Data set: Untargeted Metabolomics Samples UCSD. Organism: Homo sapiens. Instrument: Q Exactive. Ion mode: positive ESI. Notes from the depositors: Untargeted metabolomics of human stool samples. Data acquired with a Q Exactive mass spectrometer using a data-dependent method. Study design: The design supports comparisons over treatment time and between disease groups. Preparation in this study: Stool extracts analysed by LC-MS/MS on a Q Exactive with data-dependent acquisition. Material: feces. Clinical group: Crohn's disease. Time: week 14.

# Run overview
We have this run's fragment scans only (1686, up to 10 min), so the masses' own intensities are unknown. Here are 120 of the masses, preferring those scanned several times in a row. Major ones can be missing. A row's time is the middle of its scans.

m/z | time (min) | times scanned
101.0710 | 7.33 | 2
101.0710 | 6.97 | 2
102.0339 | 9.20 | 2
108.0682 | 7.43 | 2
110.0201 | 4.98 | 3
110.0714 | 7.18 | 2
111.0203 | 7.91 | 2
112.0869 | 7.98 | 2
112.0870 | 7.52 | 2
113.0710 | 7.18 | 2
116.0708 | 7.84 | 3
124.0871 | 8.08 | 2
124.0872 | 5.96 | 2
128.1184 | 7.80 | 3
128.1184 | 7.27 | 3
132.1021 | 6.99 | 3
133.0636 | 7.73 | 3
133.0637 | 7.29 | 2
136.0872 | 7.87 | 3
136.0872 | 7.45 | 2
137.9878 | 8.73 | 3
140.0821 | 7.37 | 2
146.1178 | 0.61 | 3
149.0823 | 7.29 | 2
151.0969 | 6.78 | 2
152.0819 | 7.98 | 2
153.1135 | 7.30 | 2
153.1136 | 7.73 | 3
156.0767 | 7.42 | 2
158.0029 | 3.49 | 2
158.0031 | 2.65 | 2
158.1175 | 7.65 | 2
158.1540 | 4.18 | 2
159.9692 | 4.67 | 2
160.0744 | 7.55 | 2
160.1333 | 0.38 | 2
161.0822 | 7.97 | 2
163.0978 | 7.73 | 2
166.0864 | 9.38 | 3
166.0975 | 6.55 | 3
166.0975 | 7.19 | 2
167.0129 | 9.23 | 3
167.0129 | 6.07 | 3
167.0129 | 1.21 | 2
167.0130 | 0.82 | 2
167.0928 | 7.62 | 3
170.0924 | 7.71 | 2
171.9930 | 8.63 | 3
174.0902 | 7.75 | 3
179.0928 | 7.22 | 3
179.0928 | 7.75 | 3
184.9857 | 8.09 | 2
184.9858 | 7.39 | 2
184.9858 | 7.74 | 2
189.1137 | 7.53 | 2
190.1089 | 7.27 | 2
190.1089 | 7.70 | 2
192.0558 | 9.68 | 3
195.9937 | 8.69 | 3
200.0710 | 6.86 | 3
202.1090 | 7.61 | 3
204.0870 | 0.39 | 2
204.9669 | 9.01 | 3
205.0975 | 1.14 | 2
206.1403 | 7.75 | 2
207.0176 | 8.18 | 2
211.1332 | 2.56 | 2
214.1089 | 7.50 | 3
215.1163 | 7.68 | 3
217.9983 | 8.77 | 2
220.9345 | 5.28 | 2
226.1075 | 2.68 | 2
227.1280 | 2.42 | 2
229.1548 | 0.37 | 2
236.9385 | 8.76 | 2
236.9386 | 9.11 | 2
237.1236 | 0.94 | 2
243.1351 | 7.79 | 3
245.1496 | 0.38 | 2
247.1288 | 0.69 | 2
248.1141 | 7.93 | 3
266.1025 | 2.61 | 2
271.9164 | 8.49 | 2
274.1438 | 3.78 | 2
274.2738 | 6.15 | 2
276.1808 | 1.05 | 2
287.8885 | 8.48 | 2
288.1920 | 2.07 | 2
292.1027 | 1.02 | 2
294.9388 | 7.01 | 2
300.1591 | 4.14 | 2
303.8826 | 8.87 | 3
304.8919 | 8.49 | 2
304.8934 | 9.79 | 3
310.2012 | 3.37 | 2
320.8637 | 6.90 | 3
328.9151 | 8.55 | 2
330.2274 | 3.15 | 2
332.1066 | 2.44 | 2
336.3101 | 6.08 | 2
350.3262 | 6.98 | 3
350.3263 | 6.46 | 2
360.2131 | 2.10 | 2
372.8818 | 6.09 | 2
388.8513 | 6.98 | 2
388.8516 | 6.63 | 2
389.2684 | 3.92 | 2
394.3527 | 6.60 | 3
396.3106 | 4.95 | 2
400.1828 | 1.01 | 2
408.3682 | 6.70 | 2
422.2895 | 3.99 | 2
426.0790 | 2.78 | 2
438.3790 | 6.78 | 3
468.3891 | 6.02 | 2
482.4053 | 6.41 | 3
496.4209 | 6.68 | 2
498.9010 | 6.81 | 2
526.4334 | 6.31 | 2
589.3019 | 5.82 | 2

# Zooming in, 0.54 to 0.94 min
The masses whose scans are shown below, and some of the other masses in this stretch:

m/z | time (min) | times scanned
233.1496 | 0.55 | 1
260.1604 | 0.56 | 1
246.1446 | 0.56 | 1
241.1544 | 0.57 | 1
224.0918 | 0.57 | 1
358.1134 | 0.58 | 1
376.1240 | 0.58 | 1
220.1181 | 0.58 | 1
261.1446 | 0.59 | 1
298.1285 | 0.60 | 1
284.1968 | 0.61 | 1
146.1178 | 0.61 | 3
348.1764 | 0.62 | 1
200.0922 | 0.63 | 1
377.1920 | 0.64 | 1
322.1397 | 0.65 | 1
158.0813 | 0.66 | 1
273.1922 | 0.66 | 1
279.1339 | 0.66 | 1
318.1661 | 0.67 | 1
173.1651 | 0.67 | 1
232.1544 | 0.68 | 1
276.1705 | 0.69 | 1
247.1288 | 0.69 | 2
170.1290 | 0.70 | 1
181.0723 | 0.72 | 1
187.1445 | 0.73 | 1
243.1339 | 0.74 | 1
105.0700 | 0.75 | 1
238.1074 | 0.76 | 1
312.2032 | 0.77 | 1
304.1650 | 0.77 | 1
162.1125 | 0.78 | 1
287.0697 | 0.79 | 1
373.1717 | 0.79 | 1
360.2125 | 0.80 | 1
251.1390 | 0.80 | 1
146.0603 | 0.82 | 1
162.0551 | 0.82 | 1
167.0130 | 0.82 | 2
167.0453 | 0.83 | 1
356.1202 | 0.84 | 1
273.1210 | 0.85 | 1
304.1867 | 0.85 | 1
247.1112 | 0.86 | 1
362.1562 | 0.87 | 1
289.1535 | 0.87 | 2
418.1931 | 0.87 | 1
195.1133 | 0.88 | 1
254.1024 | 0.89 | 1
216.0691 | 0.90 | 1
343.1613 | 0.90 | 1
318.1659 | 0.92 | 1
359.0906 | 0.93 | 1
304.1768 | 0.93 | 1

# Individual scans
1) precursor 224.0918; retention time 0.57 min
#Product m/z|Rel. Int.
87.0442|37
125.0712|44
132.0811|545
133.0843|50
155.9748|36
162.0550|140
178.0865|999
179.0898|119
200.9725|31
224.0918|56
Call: Ion C11H14NO4+, likely [M+H]+ of C11H13NO4; structure open. Class: Carboxylic acids and derivatives.
Possible structures for C11H13NO4 [M+H]+ (probability): 2-(carboxymethylamino)-3-phenylpropanoic acid, O=C(O)CNC(Cc1ccccc1)C(=O)O 0.50; other 0.50
Assigned peaks: 224.0918 C11H14NO4+ precursor; 178.0865 C10H12NO2+; 162.0550 C9H8NO2+; 132.0811 C9H10N+

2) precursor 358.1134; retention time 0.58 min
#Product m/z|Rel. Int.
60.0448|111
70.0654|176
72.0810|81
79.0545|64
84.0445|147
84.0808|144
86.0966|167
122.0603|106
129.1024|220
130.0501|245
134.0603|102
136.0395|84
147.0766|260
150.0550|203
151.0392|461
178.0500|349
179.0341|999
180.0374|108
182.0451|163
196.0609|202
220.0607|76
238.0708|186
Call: Composition C15H20NO9+; not identified further. Class: Carboxylic acids and derivatives.
Assigned peaks: 238.0708 C11H12NO5+; 220.0607 C11H10NO4+; 196.0609 C9H10NO4+; 182.0451 C8H8NO4+; 179.0341 C9H7O4+; 178.0500 C9H8NO3+; 151.0392 C8H7O3+; 150.0550 C8H8NO2+; 136.0395 C7H6NO2+; 134.0603 C8H8NO+; 130.0501 C5H8NO3+; 122.0603 C7H8NO+; 86.0966 C5H12N+; 84.0808 C5H10N+; 84.0445 C4H6NO+; 79.0545 C6H7+; 72.0810 C4H10N+; 70.0654 C4H8N+; 60.0448 C2H6NO+

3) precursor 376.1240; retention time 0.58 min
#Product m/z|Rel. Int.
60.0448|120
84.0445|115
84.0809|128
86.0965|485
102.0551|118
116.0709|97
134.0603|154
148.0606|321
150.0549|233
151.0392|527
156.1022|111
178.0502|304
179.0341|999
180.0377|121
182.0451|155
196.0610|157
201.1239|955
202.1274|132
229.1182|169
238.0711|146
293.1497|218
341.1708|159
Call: Ion C15H22NO10+, likely [M+H]+ of C15H21NO10; structure open.
Assigned peaks: 238.0711 C11H12NO5+; 196.0610 C9H10NO4+; 182.0451 C8H8NO4+; 179.0341 C9H7O4+; 178.0502 C9H8NO3+; 156.1022 C8H14NO2+; 151.0392 C8H7O3+; 150.0549 C8H8NO2+; 148.0606 C5H10NO4+; 134.0603 C8H8NO+; 116.0709 C5H10NO2+; 102.0551 C4H8NO2+; 86.0965 C5H12N+; 84.0809 C5H10N+; 84.0445 C4H6NO+; 60.0448 C2H6NO+

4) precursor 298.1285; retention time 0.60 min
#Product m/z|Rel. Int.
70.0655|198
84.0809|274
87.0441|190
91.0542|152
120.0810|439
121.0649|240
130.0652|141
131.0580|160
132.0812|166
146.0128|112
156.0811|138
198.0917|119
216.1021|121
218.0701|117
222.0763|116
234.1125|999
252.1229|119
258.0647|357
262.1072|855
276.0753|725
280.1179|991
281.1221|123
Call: Ion C14H20NO6+, likely [M+H]+ of C14H19NO6; structure open. Class: Carboxylic acids and derivatives.
Possible structures for C14H19NO6 [M+H]+ (probability): O=C(O)C(Cc1ccccc1)NCC1(O)OCC(O)C1O 0.24; O=C(O)C(Cc1ccccc1)NCC(=O)C(O)C(O)CO 0.19; other 0.57
Assigned peaks: 280.1179 C14H18NO5+; 262.1072 C14H16NO4+; 252.1229 C13H18NO4+; 234.1125 C13H16NO3+; 222.0763 C11H12NO4+; 216.1021 C13H14NO2+; 198.0917 C13H12NO+; 156.0811 C11H10N+; 132.0812 C9H10N+; 130.0652 C9H8N+; 121.0649 C8H9O+; 120.0810 C8H10N+; 91.0542 C7H7+; 87.0441 C4H7O2+; 84.0809 C5H10N+; 70.0655 C4H8N+

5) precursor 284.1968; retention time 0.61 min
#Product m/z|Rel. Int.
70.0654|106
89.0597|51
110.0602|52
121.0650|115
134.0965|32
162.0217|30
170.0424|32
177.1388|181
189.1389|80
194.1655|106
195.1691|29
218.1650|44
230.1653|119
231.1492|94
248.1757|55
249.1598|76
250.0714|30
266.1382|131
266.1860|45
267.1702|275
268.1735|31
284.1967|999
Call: Composition C14H26N3O3+; not identified further.
Assigned peaks: 284.1967 C14H26N3O3+ precursor; 267.1702 C14H23N2O3+; 266.1860 C14H24N3O2+; 249.1598 C14H21N2O2+; 248.1757 C14H22N3O+; 231.1492 C14H19N2O+; 230.1653 C14H20N3+; 218.1650 C13H20N3+; 194.1655 C11H20N3+; 189.1389 C12H17N2+; 177.1388 C11H17N2+; 134.0965 C9H12N+; 121.0650 C8H9O+; 110.0602 C6H8NO+; 70.0654 C4H8N+

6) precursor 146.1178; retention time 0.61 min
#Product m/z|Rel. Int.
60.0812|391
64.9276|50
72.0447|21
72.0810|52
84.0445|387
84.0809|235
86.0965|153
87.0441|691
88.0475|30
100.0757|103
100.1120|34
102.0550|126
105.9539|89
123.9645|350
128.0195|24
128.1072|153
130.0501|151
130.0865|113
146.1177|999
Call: Composition C7H16NO2+; not identified further.
Assigned peaks: 146.1177 C7H16NO2+ precursor; 130.0865 C6H12NO2+; 128.1072 C7H14NO+; 102.0550 C4H8NO2+; 100.1120 C6H14N+; 100.0757 C5H10NO+; 87.0441 C4H7O2+; 86.0965 C5H12N+; 84.0809 C5H10N+; 84.0445 C4H6NO+; 72.0810 C4H10N+; 60.0812 C3H10N+

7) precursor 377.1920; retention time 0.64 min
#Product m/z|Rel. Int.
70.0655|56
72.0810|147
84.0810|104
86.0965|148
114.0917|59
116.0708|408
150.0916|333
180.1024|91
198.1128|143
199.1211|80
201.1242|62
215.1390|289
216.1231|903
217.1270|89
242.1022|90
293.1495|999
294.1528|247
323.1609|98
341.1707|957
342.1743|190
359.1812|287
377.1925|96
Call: Ion C16H29N2O8+, likely [M+H]+ of C16H28N2O8; structure open. Class: Carboxylic acids and derivatives.
Possible structures for C16H28N2O8 [M+H]+ (probability): CC(C)C(NCC(=O)C(O)C(O)C(O)CO)C(=O)N1CCCC1C(=O)O (in silico) 0.09; CC(C)C(NCC1(O)OC(CO)C(O)C1O)C(=O)N1CCCC1C(=O)O (in silico) 0.05; other 0.86
Assigned peaks: 377.1925 C16H29N2O8+ precursor; 359.1812 C16H27N2O7+; 341.1707 C16H25N2O6+; 323.1609 C16H23N2O5+; 293.1495 C15H21N2O4+; 242.1022 C11H16NO5+; 216.1231 C10H18NO4+; 215.1390 C10H19N2O3+; 201.1242 C9H17N2O3+; 198.1128 C10H16NO3+; 180.1024 C10H14NO2+; 150.0916 C9H12NO+; 116.0708 C5H10NO2+; 114.0917 C6H12NO+; 86.0965 C5H12N+; 84.0810 C5H10N+; 72.0810 C4H10N+; 70.0655 C4H8N+

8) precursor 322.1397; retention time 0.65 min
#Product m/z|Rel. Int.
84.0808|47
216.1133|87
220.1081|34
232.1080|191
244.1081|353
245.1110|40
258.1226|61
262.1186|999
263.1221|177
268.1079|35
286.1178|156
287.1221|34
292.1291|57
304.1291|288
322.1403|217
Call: Ion C15H20N3O5+, likely [M+H]+ of C15H19N3O5; structure open.
Assigned peaks: 322.1403 C15H20N3O5+ precursor; 304.1291 C15H18N3O4+; 292.1291 C14H18N3O4+; 286.1178 C15H16N3O3+; 262.1186 C13H16N3O3+; 244.1081 C13H14N3O2+; 232.1080 C12H14N3O2+; 216.1133 C12H14N3O+; 84.0808 C5H10N+

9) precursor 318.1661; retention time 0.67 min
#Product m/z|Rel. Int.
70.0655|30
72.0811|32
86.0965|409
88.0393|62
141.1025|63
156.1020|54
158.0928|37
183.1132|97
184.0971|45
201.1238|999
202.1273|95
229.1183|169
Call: Ion C13H24N3O6+, likely [M+H]+ of C13H23N3O6; structure open. Class: Polypeptides.
Possible structures for C13H23N3O6 [M+H]+ (probability): Asp-Leu-Ala, CC(C)CC(NC(=O)C(N)CC(=O)O)C(=O)NC(C)C(=O)O 0.12; Asp-Ile-Ala, CCC(C)C(NC(=O)C(N)CC(=O)O)C(=O)NC(C)C(=O)O 0.07; other 0.81
Assigned peaks: 229.1183 C10H17N2O4+; 201.1238 C9H17N2O3+; 184.0971 C9H14NO3+; 183.1132 C9H15N2O2+; 156.1020 C8H14NO2+; 141.1025 C7H13N2O+; 88.0393 C3H6NO2+; 86.0965 C5H12N+

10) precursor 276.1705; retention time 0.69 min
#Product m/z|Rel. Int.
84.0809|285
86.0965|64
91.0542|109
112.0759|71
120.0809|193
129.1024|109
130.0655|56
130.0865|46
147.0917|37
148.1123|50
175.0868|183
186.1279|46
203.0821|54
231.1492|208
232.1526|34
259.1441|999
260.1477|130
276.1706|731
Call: Composition C15H22N3O2+; not identified further.
Possible structures for C15H21N3O2 [M+H]+ (probability): 3-(4-aminobutyl)-6-benzylpiperazine-2,5-dione, NCCCCC1NC(=O)C(Cc2ccccc2)NC1=O 0.41; other 0.59
Assigned peaks: 276.1706 C15H22N3O2+ precursor; 259.1441 C15H19N2O2+; 231.1492 C14H19N2O+; 203.0821 C11H11N2O2+; 186.1279 C13H16N+; 175.0868 C10H11N2O+; 148.1123 C10H14N+; 130.0865 C6H12NO2+; 130.0655 C9H8N+; 129.1024 C6H13N2O+; 120.0809 C8H10N+; 112.0759 C6H10NO+; 91.0542 C7H7+; 86.0965 C5H12N+; 84.0809 C5H10N+

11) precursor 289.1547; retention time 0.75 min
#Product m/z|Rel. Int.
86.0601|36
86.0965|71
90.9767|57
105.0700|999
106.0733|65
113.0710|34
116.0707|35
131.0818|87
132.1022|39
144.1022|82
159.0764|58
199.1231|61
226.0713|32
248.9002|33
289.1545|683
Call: Composition C16H21N2O3+; not identified further.
Assigned peaks: 289.1545 C16H21N2O3+ precursor; 199.1231 C13H15N2+; 159.0764 C6H11N2O3+; 144.1022 C7H14NO2+; 131.0818 C5H11N2O2+; 105.0700 C8H9+; 86.0965 C5H12N+

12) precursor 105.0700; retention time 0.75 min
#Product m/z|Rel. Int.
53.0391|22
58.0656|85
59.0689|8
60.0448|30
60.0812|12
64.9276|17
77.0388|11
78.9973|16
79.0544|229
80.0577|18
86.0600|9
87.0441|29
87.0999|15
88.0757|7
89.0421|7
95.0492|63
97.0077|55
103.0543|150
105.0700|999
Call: Composition C8H9+; not identified further.

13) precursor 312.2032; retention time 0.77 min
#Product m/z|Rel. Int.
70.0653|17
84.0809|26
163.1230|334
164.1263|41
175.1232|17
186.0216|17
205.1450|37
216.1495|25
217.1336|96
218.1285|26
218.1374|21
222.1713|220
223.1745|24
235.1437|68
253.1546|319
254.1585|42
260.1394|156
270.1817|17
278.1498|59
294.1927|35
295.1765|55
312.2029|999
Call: Best formula C14H25N5O3 as [M+H]+; not identified further.
Assigned peaks: 312.2029 C14H26N5O3+ precursor; 295.1765 C14H23N4O3+; 294.1927 C14H24N5O2+; 270.1817 C13H24N3O3+; 253.1546 C13H21N2O3+; 235.1437 C13H19N2O2+; 222.1713 C11H20N5+; 218.1285 C12H16N3O+; 217.1336 C13H17N2O+; 216.1495 C13H18N3+; 205.1450 C11H17N4+; 175.1232 C11H15N2+; 163.1230 C10H15N2+; 84.0809 C5H10N+; 70.0653 C4H8N+

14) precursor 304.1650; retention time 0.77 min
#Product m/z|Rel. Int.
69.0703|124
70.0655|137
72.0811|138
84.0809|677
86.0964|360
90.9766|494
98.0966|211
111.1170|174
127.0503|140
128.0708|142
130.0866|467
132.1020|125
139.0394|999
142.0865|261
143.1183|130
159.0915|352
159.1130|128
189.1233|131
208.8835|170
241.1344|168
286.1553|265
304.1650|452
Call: Ion C16H22N3O3+, likely [M+H]+ of C16H21N3O3; structure open.
Assigned peaks: 304.1650 C16H22N3O3+ precursor; 286.1553 C16H20N3O2+; 241.1344 C15H17N2O+; 189.1233 C8H17N2O3+; 159.1130 C7H15N2O2+; 159.0915 C10H11N2+; 143.1183 C7H15N2O+; 142.0865 C7H12NO2+; 139.0394 C7H7O3+; 132.1020 C6H14NO2+; 130.0866 C6H12NO2+; 128.0708 C6H10NO2+; 127.0503 C5H7N2O2+; 111.1170 C8H15+; 98.0966 C6H12N+; 86.0964 C5H12N+; 84.0809 C5H10N+; 72.0811 C4H10N+; 70.0655 C4H8N+; 69.0703 C5H9+

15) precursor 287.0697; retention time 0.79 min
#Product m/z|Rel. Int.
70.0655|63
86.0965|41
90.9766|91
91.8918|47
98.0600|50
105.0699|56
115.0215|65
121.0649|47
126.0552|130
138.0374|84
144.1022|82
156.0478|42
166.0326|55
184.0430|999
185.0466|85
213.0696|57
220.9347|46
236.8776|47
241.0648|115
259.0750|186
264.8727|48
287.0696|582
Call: Composition C11H15N2O5S+; not identified further.
Assigned peaks: 287.0696 C11H15N2O5S+ precursor; 259.0750 C10H15N2O4S+; 241.0648 C10H13N2O3S+; 213.0696 C9H13N2O2S+; 184.0430 C8H10NO2S+; 166.0326 C8H8NOS+; 156.0478 C7H10NOS+; 138.0374 C7H8NS+; 126.0552 C6H8NO2+; 121.0649 C8H9O+; 115.0215 C5H7OS+; 105.0699 C8H9+; 98.0600 C5H8NO+; 86.0965 C5H12N+; 70.0655 C4H8N+

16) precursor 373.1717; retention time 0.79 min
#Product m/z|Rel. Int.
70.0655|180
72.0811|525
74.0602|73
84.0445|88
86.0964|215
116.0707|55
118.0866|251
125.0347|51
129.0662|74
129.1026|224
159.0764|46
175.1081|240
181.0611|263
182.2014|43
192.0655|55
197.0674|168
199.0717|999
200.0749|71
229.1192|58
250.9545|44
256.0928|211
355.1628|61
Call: Ion C15H25N4O7+, likely [M+H]+ of C15H24N4O7; structure open.
Assigned peaks: 355.1628 C15H23N4O6+; 256.0928 C10H14N3O5+; 229.1192 C10H17N2O4+; 199.0717 C8H11N2O4+; 197.0674 C7H9N4O3+; 192.0655 C10H10NO3+; 181.0611 C8H9N2O3+; 175.1081 C7H15N2O3+; 159.0764 C6H11N2O3+; 129.1026 C6H13N2O+; 129.0662 C5H9N2O2+; 125.0347 C5H5N2O2+; 118.0866 C5H12NO2+; 116.0707 C5H10NO2+; 86.0964 C5H12N+; 84.0445 C4H6NO+; 74.0602 C3H8NO+; 72.0811 C4H10N+; 70.0655 C4H8N+

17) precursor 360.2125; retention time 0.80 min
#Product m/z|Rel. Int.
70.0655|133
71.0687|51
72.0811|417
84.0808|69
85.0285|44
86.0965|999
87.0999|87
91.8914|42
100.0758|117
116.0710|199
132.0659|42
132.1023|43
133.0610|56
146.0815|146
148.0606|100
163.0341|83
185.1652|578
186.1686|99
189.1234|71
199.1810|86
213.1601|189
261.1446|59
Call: Ion C16H30N3O6+, likely [M+H]+ of C16H29N3O6; structure open.
Possible structures for C16H29N3O6 [M+H]+ (probability): Leu-Val-Glu, CC(C)CC(N)C(=O)NC(C(=O)NC(CCC(=O)O)C(=O)O)C(C)C 0.07; Val-Leu-Glu, CC(C)CC(NC(=O)C(N)C(C)C)C(=O)NC(CCC(=O)O)C(=O)O 0.06; other 0.87
Assigned peaks: 261.1446 C11H21N2O5+; 213.1601 C11H21N2O2+; 199.1810 C11H23N2O+; 189.1234 C8H17N2O3+; 185.1652 C10H21N2O+; 148.0606 C5H10NO4+; 146.0815 C6H12NO3+; 133.0610 C4H9N2O3+; 132.1023 C6H14NO2+; 132.0659 C5H10NO3+; 116.0710 C5H10NO2+; 100.0758 C5H10NO+; 86.0965 C5H12N+; 85.0285 C4H5O2+; 84.0808 C5H10N+; 72.0811 C4H10N+; 70.0655 C4H8N+

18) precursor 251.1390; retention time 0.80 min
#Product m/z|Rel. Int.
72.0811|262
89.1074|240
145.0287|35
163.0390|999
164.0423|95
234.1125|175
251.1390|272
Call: Formula C13H18N2O3, ion [M+H]+. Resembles Caffeoyl putrescin (O=C(C=Cc1ccc(O)c(O)c1)NCCCCN) but not peak for peak; possibly an isomer.
Assigned peaks: 251.1390 C13H19N2O3+ precursor; 234.1125 C13H16NO3+; 163.0390 C9H7O3+; 89.1074 C4H13N2+; 72.0811 C4H10N+

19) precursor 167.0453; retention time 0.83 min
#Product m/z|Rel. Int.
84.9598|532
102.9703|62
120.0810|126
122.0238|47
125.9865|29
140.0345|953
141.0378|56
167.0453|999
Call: Ion C7H7N2O3+, likely [M+H]+ of C7H6N2O3; structure open. Class: Pyridines and derivatives.
Possible structures for C7H6N2O3 [M+H]+ (probability): 6-carbamoylpyridine-2-carboxylic acid, NC(=O)c1cccc(C(=O)O)n1 0.12; 2-carbamoylpyridine-4-carboxylic acid, NC(=O)c1cc(C(=O)O)ccn1 0.08; other 0.80
Assigned peaks: 167.0453 C7H7N2O3+ precursor; 140.0345 C6H6NO3+; 122.0238 C6H4NO2+

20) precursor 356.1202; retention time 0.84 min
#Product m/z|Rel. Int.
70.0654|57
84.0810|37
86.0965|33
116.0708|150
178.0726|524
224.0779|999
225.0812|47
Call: Ion C13H18N5O7+, likely [M+H]+ of C13H17N5O7; structure open. Class: Purine nucleosides.
Possible structures for C13H17N5O7 [M+H]+ (probability): CC(Nc1nc(O)c2ncn(C3OC(CO)C(O)C3O)c2n1)C(=O)O 0.39; CC(C(=O)O)C12N=CN(C3OC(CO)C(O)C3O)C1=NC(=N)NC2=O 0.04; other 0.57
Assigned peaks: 224.0779 C8H10N5O3+; 178.0726 C7H8N5O+; 116.0708 C5H10NO2+; 70.0654 C4H8N+

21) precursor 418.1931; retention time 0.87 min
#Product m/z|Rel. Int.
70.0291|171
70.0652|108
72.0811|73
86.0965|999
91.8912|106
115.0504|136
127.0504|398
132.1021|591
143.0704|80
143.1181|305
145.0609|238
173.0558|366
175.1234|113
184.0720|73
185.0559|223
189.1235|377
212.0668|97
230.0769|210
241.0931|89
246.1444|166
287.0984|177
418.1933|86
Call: Best ion formula, uncertain: C16H28N5O8+.
Assigned peaks: 418.1933 C16H28N5O8+ precursor; 287.0984 C10H15N4O6+; 246.1444 C10H20N3O4+; 241.0931 C9H13N4O4+; 230.0769 C8H12N3O5+; 212.0668 C8H10N3O4+; 189.1235 C8H17N2O3+; 185.0559 C7H9N2O4+; 175.1234 C11H15N2+; 173.0558 C6H9N2O4+; 145.0609 C5H9N2O3+; 143.1181 C7H15N2O+; 143.0704 C7H11O3+; 132.1021 C6H14NO2+; 127.0504 C5H7N2O2+; 115.0504 C4H7N2O2+; 86.0965 C5H12N+; 72.0811 C4H10N+; 70.0652 C4H8N+; 70.0291 C3H4NO+

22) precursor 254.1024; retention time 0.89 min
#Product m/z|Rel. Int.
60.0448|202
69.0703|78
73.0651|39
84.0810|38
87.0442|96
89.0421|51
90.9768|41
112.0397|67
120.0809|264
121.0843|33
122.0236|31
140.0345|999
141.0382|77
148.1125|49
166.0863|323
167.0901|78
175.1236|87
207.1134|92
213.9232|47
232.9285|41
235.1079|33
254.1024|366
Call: Ion C12H16NO5+, likely [M+H]+ of C12H15NO5; structure open.
Assigned peaks: 254.1024 C12H16NO5+ precursor; 166.0863 C9H12NO2+; 148.1125 C10H14N+; 140.0345 C6H6NO3+; 120.0809 C8H10N+; 112.0397 C5H6NO2+; 87.0442 C4H7O2+; 69.0703 C5H9+; 60.0448 C2H6NO+

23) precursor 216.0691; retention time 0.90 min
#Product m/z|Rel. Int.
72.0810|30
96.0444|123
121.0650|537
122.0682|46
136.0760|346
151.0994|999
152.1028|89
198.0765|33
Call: Ion C9H14NO3S+, likely [M+H]+ of C9H13NO3S; structure open.
Possible structures for C9H13NO3S [M+H]+ (probability): (4-methoxy-3,5-dimethyl-2-pyridinyl)methanesulfinic acid, COc1c(C)cnc(CS(=O)O)c1C 0.11; other 0.89
Assigned peaks: 151.0994 C9H13NO+•; 136.0760 C8H10NO+; 121.0650 C8H9O+; 96.0444 C5H6NO+

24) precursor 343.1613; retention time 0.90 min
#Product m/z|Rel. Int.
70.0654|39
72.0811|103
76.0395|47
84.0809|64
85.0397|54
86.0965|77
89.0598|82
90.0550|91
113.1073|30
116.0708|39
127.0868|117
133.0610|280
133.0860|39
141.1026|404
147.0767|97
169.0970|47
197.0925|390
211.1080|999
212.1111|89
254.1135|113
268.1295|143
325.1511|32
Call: Ion C14H23N4O6+, likely [M+H]+ of C14H22N4O6; structure open.
Assigned peaks: 268.1295 C12H18N3O4+; 254.1135 C11H16N3O4+; 211.1080 C10H15N2O3+; 197.0925 C9H13N2O3+; 169.0970 C8H13N2O2+; 147.0767 C5H11N2O3+; 141.1026 C7H13N2O+; 133.0610 C4H9N2O3+; 127.0868 C6H11N2O+; 90.0550 C3H8NO2+; 89.0598 C4H9O2+; 86.0965 C5H12N+; 85.0397 C3H5N2O+; 84.0809 C5H10N+; 76.0395 C2H6NO2+; 72.0811 C4H10N+

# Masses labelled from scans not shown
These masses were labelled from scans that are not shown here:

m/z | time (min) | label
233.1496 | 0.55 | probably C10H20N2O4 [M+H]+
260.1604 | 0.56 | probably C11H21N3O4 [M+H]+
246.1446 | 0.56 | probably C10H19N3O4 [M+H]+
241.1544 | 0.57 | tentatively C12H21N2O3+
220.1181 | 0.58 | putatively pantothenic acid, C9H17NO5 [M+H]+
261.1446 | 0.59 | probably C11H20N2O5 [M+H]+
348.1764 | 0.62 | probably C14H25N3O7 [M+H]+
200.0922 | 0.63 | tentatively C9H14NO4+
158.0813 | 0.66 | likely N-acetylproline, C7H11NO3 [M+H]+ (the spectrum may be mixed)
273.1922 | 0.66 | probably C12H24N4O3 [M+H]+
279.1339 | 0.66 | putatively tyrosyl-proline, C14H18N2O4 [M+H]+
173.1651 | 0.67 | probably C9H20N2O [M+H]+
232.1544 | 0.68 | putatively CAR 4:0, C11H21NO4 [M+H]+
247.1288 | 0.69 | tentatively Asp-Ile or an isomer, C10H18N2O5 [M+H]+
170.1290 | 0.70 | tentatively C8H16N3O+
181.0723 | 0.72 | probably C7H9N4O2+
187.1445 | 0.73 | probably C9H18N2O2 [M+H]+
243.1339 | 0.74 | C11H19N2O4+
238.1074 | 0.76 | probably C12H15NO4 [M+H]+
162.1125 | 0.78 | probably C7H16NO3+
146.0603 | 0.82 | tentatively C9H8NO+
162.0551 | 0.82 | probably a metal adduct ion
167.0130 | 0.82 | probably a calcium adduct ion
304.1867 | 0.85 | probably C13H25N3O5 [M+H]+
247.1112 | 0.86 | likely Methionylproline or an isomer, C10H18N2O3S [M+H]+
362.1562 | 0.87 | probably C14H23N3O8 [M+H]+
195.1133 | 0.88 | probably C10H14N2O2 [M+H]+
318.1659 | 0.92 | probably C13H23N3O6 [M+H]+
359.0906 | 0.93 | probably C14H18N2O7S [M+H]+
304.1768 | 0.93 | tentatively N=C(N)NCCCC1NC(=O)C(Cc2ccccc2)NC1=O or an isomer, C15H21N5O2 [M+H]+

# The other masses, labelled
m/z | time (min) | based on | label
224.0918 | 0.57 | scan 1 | probably C11H13NO4 [M+H]+
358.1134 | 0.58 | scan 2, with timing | probably [M+H-H2O]+ of the molecule that gives 376.1240 (C15H21NO10)
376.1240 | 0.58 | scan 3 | probably C15H21NO10 [M+H]+
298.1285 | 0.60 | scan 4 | probably C14H19NO6 [M+H]+
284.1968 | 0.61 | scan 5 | C14H26N3O3+
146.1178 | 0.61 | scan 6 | C7H16NO2+
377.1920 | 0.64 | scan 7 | probably C16H28N2O8 [M+H]+
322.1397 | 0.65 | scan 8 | probably C15H19N3O5 [M+H]+
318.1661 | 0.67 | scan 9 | probably C13H23N3O6 [M+H]+
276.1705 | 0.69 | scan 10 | C15H22N3O2+
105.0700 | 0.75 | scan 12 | probably C8H9+
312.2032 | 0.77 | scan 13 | probably C14H25N5O3 [M+H]+
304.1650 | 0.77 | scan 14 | probably C16H21N3O3 [M+H]+
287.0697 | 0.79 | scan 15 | C11H15N2O5S+
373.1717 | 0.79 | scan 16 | probably C15H24N4O7 [M+H]+
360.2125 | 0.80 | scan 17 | probably C16H29N3O6 [M+H]+
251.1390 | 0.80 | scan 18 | tentatively Caffeoyl putrescin or an isomer, C13H18N2O3 [M+H]+
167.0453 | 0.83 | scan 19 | probably C7H6N2O3 [M+H]+
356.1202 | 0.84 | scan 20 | probably C13H17N5O7 [M+H]+
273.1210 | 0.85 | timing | probably [M+Na]+ of the molecule that gives 251.1390 (tentatively Caffeoyl putrescin or an isomer)
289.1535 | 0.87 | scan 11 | C16H21N2O3+
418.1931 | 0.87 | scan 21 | tentatively C16H28N5O8+
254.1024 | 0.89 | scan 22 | probably C12H15NO5 [M+H]+
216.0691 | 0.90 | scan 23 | probably C9H13NO3S [M+H]+
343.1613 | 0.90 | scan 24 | probably C14H22N4O6 [M+H]+

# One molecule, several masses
- At 0.58 min, 2 masses probably come from one molecule, C15H21NO10: 376.1240 [M+H]+ and 358.1134 [M+H-H2O]+.
- At 0.80 min, 2 masses probably come from one molecule, tentatively Caffeoyl putrescin or an isomer (C13H18N2O3): 251.1390 [M+H]+ and 273.1210 [M+Na]+.